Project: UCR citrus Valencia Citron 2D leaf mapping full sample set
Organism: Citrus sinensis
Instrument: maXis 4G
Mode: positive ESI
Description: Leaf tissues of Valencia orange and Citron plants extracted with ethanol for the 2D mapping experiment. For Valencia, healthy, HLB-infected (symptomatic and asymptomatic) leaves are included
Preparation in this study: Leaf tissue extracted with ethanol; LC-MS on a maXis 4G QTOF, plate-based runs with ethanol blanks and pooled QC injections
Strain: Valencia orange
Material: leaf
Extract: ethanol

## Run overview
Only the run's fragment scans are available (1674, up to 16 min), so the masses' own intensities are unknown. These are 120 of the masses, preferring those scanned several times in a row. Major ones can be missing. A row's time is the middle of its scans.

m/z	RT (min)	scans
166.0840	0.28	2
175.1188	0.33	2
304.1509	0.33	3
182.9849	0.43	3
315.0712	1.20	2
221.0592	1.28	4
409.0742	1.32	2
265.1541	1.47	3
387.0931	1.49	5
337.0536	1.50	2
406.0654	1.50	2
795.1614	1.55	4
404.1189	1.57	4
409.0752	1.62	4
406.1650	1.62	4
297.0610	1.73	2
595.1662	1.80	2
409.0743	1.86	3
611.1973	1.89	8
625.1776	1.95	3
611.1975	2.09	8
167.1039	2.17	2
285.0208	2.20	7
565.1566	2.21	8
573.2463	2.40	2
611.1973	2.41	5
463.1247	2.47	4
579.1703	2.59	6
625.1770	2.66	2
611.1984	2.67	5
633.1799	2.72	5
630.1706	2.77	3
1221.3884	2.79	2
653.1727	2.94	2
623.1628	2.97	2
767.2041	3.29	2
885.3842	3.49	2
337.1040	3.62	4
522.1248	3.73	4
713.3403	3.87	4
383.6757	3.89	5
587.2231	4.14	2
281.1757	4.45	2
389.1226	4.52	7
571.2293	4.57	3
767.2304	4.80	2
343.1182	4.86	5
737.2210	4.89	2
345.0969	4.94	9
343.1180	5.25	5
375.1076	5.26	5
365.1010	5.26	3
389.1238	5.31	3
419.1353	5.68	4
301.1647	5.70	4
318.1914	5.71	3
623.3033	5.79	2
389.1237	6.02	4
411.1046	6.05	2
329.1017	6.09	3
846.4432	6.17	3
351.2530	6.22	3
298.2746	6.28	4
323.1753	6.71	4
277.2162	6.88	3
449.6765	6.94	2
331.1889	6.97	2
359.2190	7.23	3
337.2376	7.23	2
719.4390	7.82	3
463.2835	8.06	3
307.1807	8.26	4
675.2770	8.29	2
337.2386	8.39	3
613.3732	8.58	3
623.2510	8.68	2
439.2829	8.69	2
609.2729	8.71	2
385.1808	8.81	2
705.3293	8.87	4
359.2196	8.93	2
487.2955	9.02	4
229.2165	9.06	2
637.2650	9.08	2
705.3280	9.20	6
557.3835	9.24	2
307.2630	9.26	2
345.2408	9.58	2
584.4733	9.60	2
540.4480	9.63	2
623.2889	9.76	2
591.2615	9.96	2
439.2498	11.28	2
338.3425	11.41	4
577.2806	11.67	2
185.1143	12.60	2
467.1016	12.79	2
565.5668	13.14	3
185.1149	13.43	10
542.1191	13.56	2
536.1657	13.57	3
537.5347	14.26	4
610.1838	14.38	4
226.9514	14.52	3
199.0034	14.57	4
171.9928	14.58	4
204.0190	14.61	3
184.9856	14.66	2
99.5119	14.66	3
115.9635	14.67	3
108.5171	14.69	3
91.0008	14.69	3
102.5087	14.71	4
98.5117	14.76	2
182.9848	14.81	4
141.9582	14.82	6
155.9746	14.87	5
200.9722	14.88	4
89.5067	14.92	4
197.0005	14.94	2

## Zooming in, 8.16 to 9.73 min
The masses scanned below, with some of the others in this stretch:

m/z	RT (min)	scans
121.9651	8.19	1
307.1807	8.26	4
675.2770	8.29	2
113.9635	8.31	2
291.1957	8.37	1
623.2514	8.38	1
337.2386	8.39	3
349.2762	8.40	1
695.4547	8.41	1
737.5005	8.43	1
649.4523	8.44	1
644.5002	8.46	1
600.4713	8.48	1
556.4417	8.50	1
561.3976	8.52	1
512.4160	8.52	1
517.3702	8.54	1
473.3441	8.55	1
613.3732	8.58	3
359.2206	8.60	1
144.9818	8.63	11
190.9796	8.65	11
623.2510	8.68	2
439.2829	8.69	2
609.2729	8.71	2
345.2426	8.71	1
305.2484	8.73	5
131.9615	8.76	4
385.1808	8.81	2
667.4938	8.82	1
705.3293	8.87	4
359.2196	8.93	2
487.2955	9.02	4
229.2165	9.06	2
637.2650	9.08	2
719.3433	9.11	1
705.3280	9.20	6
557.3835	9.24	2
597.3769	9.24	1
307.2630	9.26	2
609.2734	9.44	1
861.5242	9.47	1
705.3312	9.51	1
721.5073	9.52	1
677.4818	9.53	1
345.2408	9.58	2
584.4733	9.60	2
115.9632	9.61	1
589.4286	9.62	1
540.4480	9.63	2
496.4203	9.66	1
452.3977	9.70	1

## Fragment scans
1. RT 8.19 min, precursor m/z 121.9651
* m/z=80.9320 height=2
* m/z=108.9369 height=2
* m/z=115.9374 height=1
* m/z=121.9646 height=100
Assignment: Likely inorganic or metal-containing ion. A better scan would help confirm this. Estimated probability 0.71.

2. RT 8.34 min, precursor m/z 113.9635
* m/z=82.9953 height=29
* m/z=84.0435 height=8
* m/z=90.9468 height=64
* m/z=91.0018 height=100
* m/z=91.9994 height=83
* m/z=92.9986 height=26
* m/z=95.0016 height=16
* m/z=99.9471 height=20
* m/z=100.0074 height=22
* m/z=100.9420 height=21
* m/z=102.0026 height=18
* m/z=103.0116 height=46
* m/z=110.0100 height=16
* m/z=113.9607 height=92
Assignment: Likely inorganic or metal-containing ion. A better scan would help confirm this. Estimated probability 0.69.

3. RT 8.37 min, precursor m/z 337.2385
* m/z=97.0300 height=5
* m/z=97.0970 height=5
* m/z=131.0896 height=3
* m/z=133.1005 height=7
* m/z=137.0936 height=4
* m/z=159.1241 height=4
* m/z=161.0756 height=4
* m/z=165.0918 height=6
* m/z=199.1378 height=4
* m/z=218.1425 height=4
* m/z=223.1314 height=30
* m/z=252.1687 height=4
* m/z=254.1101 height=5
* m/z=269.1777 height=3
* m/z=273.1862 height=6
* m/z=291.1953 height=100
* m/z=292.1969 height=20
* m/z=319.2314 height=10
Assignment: A weak lead: FA 18:4;O2 ethyl ester, C20H32O4, [M+H]+. A better scan would help confirm this. Estimated probability 0.53.
Fragment ions:
  133.1005 C10H13+
  165.0918 C10H13O2+ loss of C10H20O2
  223.1314 C13H19O3+ loss of C7H14O
  273.1862 C18H25O2+
  291.1953 C18H27O3+ loss of C2H6O

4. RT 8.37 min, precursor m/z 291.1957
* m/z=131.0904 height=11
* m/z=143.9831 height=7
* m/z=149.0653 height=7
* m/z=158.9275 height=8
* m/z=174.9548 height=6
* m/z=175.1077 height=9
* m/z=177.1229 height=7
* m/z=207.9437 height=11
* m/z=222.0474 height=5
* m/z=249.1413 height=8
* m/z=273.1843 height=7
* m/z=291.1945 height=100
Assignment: Ion formula probably C18H27O3+. May be an in-source fragment.

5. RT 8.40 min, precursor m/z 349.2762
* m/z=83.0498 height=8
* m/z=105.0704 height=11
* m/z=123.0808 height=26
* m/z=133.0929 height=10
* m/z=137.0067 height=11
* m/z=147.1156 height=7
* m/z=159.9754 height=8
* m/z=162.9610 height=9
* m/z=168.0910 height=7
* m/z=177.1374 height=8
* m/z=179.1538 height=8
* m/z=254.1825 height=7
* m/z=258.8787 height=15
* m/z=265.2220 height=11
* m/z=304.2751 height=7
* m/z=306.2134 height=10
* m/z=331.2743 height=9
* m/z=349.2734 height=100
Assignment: Ion formula probably C22H37O3+. A better scan would help confirm this.

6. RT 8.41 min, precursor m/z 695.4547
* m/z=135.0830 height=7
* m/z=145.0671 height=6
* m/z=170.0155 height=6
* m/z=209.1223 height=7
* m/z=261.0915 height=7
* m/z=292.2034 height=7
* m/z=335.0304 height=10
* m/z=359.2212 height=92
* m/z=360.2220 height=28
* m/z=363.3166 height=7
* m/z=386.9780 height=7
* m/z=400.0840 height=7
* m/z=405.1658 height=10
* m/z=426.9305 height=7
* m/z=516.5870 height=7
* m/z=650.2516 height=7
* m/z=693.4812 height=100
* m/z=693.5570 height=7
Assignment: Elutes with scan 3, and the two masses fit one molecule, C20H32O4, as [M+H]+ there and [2M+Na]+ here. So this ion is probably C40H64NaO8+.

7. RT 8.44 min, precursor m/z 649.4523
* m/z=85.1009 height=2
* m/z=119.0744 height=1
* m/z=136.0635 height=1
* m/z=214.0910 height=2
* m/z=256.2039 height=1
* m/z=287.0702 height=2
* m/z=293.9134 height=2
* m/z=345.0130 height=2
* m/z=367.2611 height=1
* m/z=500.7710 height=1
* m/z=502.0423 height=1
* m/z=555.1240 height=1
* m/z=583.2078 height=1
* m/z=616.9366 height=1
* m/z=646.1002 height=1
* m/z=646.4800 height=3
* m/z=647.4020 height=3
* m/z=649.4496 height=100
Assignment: Ion formula probably C32H66NaO11+. This ion alone may not settle the call.

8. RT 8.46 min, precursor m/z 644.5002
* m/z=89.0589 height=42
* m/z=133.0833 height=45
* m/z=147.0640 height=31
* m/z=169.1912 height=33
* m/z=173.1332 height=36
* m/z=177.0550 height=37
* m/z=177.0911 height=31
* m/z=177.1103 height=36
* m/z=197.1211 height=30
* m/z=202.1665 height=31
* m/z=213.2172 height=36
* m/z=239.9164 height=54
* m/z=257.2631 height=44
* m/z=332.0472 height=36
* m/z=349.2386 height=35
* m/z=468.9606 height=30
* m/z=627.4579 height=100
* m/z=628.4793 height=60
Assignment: Ion formula probably C32H70NO11+. A better scan would help confirm this.

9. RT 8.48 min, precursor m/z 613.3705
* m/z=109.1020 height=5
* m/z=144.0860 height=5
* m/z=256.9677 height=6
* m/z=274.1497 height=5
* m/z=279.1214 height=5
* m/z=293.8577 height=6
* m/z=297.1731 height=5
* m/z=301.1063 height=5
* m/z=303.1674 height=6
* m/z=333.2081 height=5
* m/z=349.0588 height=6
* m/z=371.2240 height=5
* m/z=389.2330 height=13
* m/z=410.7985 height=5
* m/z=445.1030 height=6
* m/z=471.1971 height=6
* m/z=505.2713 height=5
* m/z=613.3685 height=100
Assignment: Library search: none. No formula scored well.

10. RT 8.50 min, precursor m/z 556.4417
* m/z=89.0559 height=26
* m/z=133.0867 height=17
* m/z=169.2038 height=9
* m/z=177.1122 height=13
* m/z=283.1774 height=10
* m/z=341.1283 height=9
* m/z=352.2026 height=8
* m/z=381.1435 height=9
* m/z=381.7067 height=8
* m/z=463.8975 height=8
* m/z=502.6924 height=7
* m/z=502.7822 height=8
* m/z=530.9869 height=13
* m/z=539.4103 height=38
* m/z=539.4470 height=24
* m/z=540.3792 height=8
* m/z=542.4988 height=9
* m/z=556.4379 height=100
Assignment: Ion formula probably C28H62NO9+.

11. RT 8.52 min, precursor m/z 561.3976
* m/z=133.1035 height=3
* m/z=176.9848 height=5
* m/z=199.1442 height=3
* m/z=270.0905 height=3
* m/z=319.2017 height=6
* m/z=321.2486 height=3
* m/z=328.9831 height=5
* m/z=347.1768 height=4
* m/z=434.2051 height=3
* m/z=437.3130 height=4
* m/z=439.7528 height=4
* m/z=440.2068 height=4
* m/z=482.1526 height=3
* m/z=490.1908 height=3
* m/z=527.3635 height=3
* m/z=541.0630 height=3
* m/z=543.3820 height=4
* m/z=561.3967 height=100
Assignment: Ion formula probably C28H58NaO9+. This ion alone may not settle the call.

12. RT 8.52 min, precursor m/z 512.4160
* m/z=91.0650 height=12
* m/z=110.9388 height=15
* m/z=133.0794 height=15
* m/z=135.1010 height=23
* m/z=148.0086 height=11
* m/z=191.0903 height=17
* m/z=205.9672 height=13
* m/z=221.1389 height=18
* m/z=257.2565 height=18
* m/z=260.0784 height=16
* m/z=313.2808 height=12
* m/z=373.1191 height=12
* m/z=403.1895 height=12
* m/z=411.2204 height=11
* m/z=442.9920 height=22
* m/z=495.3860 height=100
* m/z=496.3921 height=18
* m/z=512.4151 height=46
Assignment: Composition C26H58NO8+; not identified further. A better scan would help confirm this.

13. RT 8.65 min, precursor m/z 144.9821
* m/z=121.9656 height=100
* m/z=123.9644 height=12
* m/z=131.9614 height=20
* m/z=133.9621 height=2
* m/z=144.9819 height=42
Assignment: Likely inorganic or metal-containing ion. Estimated probability 0.80.

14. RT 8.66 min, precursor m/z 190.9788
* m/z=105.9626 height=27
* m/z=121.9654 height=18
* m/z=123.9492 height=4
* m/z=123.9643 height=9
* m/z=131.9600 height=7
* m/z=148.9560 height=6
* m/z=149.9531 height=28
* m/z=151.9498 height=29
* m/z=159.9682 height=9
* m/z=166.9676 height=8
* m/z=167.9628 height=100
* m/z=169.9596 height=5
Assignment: Likely inorganic or metal-containing ion. Estimated probability 0.80.

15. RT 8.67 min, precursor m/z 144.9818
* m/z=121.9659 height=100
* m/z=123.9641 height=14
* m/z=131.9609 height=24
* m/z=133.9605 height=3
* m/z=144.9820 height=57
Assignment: Likely inorganic or metal-containing ion. Estimated probability 0.80.

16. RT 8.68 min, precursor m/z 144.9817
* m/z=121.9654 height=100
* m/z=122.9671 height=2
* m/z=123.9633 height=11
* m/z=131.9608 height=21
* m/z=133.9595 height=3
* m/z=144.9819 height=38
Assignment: Likely inorganic or metal-containing ion. Estimated probability 0.80.

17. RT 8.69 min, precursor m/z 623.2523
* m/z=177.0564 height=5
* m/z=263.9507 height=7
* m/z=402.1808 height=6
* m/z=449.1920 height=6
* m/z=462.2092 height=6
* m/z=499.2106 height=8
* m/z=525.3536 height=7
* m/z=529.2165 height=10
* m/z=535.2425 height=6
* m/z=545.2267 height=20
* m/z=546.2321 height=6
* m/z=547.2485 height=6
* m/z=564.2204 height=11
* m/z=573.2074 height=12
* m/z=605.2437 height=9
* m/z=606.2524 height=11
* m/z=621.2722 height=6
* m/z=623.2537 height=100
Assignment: C35H35N4O7+; most likely C35H34N4O7 as [M+H]+. No structure assigned. Estimated probability 0.86. Class: Tetrapyrroles and derivatives. A better scan would help confirm this.
Fragment ions:
  529.2165 C32H33O7+ loss of C3H2N4
  545.2267 C31H33N2O7+ loss of C4H2N2
  573.2074 C34H29N4O5+
  623.2537 C35H35N4O7+ precursor
Candidates for C35H34N4O7 [M+H]+, with the chance of each:
  CCC1=C(C)c2cc3nc(cc4[nH]c(c5c6[nH]c(cc1n2)c(C)c6C(=O)OC5=O)C(CCC(=O)OC)C4C)C(C)=C3C=CC(=O)O 5%
  C=CC1=C(C)C2=NC1=CC1=NC(=CC3=NC4=C(C5=NC(=C2)C(C)C5CCC(=O)O)C(O)(C(=O)OC)OC(=O)C4=C3C)C(CC)=C1C (in silico) 4%
  CCC1=C(C)c2cc3[nH]c(cc4nc(c5c6[nH]c(cc1n2)c(C)c6C(=O)C5(O)C(=O)OC)C(C=CC(=O)O)=C4C)c(C)c3C(C)O (in silico) 3%
  not listed 88%

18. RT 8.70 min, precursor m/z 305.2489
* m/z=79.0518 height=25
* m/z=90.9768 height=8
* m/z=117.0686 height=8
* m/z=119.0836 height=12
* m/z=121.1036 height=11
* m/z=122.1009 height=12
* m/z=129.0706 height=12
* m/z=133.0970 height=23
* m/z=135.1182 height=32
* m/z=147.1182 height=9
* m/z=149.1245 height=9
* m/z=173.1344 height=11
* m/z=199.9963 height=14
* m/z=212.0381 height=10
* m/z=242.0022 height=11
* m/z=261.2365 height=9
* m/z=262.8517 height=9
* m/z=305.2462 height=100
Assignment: Ion formula probably C20H33O2+.

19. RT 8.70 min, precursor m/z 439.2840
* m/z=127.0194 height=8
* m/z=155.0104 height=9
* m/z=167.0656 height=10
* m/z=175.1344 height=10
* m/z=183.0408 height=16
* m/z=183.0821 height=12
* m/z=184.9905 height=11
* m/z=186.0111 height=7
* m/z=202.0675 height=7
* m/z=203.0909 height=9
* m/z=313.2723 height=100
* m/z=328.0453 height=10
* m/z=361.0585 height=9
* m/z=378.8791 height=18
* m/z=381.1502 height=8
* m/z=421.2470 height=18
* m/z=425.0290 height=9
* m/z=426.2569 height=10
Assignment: C21H44O7P+; most likely C21H43O7P as [M+H]+. No structure assigned. A better scan would help confirm this. Estimated probability 0.88.
Fragment ions:
  155.0104 C3H8O5P+
  183.0408 C5H12O5P+
  313.2723 C19H37O3+ loss of C2H7O4P
Candidates for C21H43O7P [M+H]+, with the chance of each:
  CCCCCCCCCCCCCCCC(=O)OCC(O)COP(=O)(O)OCC 40%
  CCCCCCCCCCCCCCCC(=O)OCC(O)COP(=O)(OC)OC 10%
  not listed 50%

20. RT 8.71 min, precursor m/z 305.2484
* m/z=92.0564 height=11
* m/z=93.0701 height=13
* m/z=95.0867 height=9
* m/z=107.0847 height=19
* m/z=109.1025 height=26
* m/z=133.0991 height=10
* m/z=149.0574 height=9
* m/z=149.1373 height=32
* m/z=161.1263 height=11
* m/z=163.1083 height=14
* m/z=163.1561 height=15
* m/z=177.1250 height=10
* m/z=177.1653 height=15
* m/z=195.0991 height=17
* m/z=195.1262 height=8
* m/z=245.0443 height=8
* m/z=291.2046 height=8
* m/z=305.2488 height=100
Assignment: Composition C20H33O2+; not identified further.

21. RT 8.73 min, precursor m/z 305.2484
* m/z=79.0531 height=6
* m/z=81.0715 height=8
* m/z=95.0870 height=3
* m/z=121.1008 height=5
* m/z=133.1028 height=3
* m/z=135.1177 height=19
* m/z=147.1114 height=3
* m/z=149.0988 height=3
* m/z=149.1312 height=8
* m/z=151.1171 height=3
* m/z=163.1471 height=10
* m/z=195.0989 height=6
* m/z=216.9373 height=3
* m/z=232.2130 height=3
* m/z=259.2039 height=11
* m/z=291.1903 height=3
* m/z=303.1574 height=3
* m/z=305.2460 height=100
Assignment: Composition C20H33O2+; not identified further.

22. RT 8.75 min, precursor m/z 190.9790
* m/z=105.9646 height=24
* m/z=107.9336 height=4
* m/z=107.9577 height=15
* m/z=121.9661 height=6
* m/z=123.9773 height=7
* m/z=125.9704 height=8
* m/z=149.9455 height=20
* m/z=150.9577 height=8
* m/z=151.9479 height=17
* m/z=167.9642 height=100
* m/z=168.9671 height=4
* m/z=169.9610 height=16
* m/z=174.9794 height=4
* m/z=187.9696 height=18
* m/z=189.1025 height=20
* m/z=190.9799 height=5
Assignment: Likely inorganic or metal-containing ion. A better scan would help confirm this. Estimated probability 0.78.

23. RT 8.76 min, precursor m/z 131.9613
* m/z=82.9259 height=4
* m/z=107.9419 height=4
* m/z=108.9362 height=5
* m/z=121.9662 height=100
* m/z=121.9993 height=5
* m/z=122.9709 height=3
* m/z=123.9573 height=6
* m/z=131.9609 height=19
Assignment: Likely inorganic or metal-containing ion. Estimated probability 0.80.

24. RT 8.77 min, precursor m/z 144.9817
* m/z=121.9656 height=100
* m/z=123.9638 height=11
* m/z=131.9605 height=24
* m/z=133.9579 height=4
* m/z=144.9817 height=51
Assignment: Likely inorganic or metal-containing ion. Estimated probability 0.80.

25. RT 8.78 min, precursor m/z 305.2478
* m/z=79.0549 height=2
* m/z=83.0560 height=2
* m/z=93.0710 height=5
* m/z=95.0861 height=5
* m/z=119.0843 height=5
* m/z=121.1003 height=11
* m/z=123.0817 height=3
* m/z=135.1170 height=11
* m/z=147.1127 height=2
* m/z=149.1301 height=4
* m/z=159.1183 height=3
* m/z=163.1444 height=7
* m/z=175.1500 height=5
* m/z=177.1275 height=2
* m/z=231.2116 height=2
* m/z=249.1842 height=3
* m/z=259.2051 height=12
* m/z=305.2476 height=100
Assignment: Composition C20H33O2+; not identified further. Estimated probability 1.00.
Fragment ions:
  79.0549 C6H7+
  93.0710 C7H9+
  95.0861 C7H11+
  119.0843 C9H11+ loss of C11H22O2
  121.1003 C9H13+ loss of C11H20O2
  135.1170 C10H15+ loss of C10H18O2
  177.1275 C12H17O+ loss of C8H16O
  231.2116 C17H27+ loss of C3H6O2
  249.1842 C16H25O2+ loss of C4H8
  259.2051 C18H27O+ loss of C2H6O
  305.2476 C20H33O2+ precursor

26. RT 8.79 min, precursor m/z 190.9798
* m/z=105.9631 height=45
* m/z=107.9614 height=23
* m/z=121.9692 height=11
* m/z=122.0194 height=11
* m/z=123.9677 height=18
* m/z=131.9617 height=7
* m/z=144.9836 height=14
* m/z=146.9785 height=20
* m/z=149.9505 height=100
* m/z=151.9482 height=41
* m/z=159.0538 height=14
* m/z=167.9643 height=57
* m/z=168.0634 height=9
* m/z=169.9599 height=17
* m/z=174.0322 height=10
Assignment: Likely inorganic or metal-containing ion. Estimated probability 0.80.

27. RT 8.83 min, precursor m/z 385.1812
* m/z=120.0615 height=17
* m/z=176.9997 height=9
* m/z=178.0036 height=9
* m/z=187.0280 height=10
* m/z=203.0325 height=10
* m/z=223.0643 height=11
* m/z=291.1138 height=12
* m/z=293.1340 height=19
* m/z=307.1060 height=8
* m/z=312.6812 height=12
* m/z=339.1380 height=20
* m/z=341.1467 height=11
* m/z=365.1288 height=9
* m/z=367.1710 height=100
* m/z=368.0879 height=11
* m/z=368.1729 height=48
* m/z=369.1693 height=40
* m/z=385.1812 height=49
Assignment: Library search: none. No formula scored well. Precursor loses H2O to 367.1710, C2H6O to 339.1380.

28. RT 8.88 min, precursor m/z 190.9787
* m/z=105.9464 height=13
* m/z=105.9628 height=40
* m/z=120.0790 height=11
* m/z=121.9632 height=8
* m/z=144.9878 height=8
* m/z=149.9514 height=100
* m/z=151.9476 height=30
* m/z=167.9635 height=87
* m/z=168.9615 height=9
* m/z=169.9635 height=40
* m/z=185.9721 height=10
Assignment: Likely inorganic or metal-containing ion. Estimated probability 0.80.

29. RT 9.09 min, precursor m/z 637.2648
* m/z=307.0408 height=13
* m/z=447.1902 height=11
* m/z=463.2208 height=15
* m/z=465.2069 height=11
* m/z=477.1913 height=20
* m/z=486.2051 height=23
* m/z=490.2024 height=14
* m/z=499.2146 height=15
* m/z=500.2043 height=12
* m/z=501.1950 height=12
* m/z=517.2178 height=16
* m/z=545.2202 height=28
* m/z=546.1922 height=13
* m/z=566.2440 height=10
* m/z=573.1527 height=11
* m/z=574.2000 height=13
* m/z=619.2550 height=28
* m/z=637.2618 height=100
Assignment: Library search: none. Tentative formulas, best first: C36H37N4O7+ 0.15. Precursor loses H2O to 619.2550.

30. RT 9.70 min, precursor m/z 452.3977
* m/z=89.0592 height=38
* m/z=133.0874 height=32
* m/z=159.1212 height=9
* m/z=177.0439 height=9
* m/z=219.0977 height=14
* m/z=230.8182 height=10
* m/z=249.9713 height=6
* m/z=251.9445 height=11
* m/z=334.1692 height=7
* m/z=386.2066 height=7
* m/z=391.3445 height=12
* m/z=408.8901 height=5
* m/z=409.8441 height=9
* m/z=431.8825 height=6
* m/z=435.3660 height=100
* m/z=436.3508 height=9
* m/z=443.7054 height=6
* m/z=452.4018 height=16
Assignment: Ion formula probably C24H54NO6+. A better scan would help confirm this. Estimated probability 0.72.
Fragment ions:
  435.3660 C24H51O6+ loss of NH3

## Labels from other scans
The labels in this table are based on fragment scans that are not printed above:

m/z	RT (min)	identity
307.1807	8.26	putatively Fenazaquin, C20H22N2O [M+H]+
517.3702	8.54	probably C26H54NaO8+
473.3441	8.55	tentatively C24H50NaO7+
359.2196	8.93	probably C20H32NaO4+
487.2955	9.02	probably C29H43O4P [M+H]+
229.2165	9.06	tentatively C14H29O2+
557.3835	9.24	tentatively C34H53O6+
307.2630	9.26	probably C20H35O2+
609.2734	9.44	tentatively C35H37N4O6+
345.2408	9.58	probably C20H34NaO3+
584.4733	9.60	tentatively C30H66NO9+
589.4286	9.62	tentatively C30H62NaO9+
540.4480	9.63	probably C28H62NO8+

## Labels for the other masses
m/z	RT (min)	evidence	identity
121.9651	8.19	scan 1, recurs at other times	probably an inorganic or metal-containing ion (perhaps background, or a peak's tail)
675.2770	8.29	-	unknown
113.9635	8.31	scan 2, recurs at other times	probably an inorganic or metal-containing ion (perhaps background, or a peak's tail)
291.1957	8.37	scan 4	tentatively C18H27O3+
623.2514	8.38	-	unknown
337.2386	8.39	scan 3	tentatively FA 18:4;O2 ethyl ester, C20H32O4 [M+H]+
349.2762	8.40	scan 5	tentatively C22H37O3+
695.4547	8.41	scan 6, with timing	probably [2M+Na]+ of the molecule that gives 337.2386 (tentatively FA 18:4;O2 ethyl ester)
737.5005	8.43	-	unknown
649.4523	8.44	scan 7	tentatively C32H66NaO11+
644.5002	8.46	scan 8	tentatively C32H70NO11+
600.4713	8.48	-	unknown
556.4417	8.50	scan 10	tentatively C28H62NO9+
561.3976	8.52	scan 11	tentatively C28H58NaO9+
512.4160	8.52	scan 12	probably C26H58NO8+
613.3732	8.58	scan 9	unknown
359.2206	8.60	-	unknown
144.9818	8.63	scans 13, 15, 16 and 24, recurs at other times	probably an inorganic or metal-containing ion (perhaps background, or a peak's tail)
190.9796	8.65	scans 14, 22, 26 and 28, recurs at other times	probably an inorganic or metal-containing ion (perhaps background, or a peak's tail)
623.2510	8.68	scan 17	probably C35H34N4O7 [M+H]+
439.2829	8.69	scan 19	probably C21H43O7P [M+H]+
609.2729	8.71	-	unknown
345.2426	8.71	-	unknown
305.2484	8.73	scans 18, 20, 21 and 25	tentatively C20H33O2+
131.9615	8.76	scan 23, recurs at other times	probably an inorganic or metal-containing ion (perhaps background, or a peak's tail)
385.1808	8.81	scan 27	unknown
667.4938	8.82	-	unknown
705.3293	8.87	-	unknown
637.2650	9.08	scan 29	unknown
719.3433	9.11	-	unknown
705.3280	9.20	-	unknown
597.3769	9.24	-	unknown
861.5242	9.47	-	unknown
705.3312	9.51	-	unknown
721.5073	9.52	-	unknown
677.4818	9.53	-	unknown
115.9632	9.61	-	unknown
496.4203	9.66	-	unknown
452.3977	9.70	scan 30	tentatively C24H54NO6+

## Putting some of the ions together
- At 8.39 min, 2 masses probably come from one molecule, tentatively FA 18:4;O2 ethyl ester (C20H32O4): 337.2386 [M+H]+ and 695.4547 [2M+Na]+.